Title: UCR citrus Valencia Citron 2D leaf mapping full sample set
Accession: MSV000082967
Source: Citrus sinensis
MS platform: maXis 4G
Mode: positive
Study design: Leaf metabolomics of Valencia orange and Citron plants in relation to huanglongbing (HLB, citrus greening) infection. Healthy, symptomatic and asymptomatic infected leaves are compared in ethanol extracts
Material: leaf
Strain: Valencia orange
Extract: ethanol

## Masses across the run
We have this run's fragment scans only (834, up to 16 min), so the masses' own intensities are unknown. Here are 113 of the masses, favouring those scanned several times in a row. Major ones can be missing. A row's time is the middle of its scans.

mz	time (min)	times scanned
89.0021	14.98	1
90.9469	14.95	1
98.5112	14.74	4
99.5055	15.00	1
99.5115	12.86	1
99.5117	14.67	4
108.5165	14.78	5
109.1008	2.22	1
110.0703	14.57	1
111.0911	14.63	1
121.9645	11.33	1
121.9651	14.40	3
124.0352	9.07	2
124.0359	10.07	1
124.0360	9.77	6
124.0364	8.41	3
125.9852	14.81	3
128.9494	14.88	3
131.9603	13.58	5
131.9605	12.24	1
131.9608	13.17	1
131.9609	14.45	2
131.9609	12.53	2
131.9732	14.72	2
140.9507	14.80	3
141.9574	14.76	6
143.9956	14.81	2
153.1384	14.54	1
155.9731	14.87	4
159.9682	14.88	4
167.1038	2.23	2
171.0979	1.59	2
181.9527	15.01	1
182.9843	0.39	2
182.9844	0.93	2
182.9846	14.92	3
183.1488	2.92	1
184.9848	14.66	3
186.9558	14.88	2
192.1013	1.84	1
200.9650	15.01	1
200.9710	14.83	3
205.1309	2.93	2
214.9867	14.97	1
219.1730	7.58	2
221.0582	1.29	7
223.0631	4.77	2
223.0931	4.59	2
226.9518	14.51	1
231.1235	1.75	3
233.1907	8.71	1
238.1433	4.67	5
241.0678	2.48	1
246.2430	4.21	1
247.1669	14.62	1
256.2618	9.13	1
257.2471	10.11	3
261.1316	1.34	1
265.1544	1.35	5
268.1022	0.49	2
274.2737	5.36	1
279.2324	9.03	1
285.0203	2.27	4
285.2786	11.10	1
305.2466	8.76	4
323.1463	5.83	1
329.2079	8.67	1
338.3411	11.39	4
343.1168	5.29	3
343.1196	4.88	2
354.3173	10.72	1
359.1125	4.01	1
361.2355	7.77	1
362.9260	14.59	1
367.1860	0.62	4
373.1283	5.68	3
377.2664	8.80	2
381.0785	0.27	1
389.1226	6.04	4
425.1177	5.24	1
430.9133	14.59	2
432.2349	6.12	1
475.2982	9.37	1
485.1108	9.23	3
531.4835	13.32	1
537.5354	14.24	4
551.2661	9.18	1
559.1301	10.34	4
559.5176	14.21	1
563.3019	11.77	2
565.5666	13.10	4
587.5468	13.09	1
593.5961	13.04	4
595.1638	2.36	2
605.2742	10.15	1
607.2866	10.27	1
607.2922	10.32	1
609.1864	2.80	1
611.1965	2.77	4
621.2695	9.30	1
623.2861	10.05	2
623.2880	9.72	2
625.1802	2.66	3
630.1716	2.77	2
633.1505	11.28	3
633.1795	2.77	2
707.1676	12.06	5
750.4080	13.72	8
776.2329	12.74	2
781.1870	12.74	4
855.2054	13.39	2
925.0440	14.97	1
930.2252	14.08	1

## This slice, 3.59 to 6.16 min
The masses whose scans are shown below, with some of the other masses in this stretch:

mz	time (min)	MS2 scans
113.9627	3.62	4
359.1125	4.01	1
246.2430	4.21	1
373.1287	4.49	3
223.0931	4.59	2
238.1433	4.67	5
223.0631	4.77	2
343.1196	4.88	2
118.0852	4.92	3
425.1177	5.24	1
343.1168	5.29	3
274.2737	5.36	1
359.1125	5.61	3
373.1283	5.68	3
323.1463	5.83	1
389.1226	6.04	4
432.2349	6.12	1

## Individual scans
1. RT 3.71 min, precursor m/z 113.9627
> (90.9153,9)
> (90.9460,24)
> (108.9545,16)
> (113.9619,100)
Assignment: Reads as inorganic or metal-containing ion. A better scan would help confirm this. Confidence 0.56.

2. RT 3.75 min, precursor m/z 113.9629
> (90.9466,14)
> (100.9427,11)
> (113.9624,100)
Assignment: Reads as inorganic or metal-containing ion. A better scan would help confirm this. Confidence 0.64.

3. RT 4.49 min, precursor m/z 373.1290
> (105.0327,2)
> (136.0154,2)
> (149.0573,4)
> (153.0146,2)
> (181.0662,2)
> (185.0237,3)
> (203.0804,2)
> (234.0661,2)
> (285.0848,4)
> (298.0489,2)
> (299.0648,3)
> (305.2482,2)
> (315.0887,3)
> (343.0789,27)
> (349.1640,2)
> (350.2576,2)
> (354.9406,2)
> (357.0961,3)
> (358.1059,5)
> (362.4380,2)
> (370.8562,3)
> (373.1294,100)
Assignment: Ion C20H21O7+, likely [M+H]+ of C20H20O7; structure open. Confidence 0.83.
Peak assignments:
m/z 373.1294 C20H21O7+ precursor
m/z 357.0961 C19H17O7+ (CH4 lost)
m/z 343.0789 C18H15O7+ (C2H6 lost)
m/z 105.0327 C7H5O+

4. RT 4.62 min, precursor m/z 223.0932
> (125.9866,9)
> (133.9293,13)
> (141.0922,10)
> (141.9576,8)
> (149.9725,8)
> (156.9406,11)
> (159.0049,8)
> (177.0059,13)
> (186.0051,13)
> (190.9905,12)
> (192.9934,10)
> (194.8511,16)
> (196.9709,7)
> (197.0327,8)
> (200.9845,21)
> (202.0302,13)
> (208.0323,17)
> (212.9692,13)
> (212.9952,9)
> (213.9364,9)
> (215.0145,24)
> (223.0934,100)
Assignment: Tentative composition C10H16NaO4+. This ion alone may not settle the call. Some main peaks are unassigned, so the spectrum may be mixed.

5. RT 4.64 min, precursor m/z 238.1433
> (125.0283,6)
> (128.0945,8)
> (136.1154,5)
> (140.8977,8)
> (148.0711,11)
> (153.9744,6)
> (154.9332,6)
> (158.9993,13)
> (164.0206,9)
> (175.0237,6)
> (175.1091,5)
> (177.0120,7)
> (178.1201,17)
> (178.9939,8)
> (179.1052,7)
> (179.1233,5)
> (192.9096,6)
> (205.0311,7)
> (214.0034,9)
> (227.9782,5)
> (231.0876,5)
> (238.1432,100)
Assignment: The ion is C13H20NO3+. A better scan would help confirm this.

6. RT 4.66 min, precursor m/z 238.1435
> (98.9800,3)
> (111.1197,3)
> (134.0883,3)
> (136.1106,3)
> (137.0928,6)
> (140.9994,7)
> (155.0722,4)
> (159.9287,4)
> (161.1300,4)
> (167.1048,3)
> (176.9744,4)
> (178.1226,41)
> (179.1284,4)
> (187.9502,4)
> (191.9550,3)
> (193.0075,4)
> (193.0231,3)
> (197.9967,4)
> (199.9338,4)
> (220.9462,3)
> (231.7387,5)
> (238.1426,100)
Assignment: Ion C13H20NO3+, likely [M+H]+ of C13H19NO3; structure open. Confidence 0.74.
Peak assignments:
m/z 238.1426 C13H20NO3+ precursor
m/z 178.1226 C11H16NO+ (C2H4O2 lost)
m/z 167.1048 C10H15O2+ (C3H5NO lost)
m/z 136.1106 C9H14N+ (C4H6O3 lost)

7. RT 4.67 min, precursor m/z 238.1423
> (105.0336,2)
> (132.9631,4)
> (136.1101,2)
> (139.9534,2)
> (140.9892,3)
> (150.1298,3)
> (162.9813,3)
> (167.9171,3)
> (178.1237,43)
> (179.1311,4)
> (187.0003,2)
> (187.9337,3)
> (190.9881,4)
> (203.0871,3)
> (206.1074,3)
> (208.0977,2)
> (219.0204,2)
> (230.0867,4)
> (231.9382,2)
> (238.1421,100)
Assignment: The ion is C13H20NO3+. A better scan would help confirm this.

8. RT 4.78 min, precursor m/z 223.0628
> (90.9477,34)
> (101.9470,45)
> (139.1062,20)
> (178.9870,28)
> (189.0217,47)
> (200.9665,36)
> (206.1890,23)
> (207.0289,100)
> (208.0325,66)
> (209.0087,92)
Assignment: Reads as siloxane background ion. A better scan would help confirm this. Confidence 0.93.

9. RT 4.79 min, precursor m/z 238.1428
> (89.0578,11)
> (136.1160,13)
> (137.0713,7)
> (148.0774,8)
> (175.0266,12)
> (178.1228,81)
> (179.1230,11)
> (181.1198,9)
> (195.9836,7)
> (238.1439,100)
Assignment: Ion C13H20NO3+, likely [M+H]+ of C13H19NO3; structure open. A better scan would help confirm this. Confidence 0.79.
Peak assignments:
m/z 238.1439 C13H20NO3+ precursor
m/z 178.1228 C11H16NO+ (C2H4O2 lost)

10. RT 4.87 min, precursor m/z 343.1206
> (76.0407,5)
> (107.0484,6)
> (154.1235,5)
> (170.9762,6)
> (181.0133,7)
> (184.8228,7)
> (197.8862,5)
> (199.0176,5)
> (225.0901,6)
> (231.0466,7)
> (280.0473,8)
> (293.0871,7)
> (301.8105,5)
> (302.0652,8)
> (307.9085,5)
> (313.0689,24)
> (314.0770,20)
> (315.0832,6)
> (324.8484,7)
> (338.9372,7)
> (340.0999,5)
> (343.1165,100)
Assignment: The ion is C19H19O6+. A better scan would help confirm this.

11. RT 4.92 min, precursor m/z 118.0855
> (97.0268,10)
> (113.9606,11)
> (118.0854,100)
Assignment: The ion is C5H12NO2+. A better scan would help confirm this.

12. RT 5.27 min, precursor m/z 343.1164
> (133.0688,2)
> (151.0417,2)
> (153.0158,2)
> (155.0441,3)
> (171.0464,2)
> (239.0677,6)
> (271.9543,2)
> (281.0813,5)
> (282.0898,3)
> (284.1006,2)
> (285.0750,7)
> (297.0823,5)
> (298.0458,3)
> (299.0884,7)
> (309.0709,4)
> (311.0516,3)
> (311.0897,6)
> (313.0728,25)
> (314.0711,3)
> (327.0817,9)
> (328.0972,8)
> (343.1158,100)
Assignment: The ion is C19H19O6+. A better scan would help confirm this.

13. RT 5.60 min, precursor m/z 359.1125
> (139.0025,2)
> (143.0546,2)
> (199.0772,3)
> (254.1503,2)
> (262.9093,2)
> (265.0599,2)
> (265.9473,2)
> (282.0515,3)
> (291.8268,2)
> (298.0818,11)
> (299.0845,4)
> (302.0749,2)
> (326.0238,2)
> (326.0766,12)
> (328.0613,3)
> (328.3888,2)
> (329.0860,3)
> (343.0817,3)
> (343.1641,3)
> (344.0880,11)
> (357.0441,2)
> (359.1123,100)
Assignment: Ion C19H19O7+, likely [M+H]+ of C19H18O7; structure open.

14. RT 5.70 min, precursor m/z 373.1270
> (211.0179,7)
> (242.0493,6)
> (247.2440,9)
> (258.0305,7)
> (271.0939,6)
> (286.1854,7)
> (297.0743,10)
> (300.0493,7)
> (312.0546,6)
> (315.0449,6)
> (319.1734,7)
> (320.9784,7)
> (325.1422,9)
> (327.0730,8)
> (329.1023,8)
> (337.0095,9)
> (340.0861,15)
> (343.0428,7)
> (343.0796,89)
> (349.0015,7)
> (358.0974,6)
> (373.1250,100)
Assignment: Ion C20H21O7+, likely [M+H]+ of C20H20O7; structure open. Confidence 0.84.
Peak assignments:
m/z 373.1250 C20H21O7+ precursor
m/z 343.0796 C18H15O7+ (C2H6 lost)
m/z 329.1023 C18H17O6+ (C2H4O lost)
m/z 297.0743 C17H13O5+ (C3H8O2 lost)
m/z 271.0939 C16H15O4+ (C4H6O3 lost)

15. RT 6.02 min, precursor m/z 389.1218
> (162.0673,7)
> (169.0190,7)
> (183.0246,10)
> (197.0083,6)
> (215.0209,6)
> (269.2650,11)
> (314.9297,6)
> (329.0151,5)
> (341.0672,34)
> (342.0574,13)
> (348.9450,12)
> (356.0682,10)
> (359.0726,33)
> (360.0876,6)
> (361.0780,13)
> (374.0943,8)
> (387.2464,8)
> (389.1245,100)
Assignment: Ion C20H21O8+, likely [M+H]+ of C20H20O8; structure open.

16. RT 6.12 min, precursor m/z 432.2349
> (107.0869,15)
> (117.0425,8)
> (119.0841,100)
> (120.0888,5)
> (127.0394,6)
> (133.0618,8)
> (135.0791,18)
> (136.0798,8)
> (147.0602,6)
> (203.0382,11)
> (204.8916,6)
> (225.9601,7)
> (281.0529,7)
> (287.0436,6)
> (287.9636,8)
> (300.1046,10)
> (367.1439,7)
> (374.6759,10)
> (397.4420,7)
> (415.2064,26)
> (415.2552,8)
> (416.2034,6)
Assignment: The ion is C24H34NO6+. A better scan would help confirm this. Confidence 0.95.
Peak assignments:
m/z 416.2034 C23H30NO6+ (CH4 lost)
m/z 135.0791 C9H11O+
m/z 127.0394 C6H7O3+
m/z 119.0841 C9H11+

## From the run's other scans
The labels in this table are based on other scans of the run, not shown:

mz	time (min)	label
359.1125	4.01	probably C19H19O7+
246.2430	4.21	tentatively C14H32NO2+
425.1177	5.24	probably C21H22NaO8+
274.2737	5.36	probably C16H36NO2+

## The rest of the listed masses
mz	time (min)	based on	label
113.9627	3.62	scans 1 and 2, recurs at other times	probably an inorganic or metal-containing ion (perhaps background, or a peak's tail)
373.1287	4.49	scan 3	probably C20H20O7 [M+H]+
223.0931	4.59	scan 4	tentatively C10H16NaO4+ (the spectrum may be mixed)
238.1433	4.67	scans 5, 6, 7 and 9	probably C13H19NO3 [M+H]+
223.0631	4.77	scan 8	probably a siloxane background ion
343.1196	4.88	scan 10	probably C19H19O6+
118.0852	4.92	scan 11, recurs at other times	probably C5H12NO2+ (perhaps background, or a peak's tail)
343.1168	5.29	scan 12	probably C19H19O6+
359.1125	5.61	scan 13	probably C19H18O7 [M+H]+
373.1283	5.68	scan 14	probably C20H20O7 [M+H]+
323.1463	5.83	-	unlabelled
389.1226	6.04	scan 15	probably C20H20O8 [M+H]+
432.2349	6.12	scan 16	probably C24H34NO6+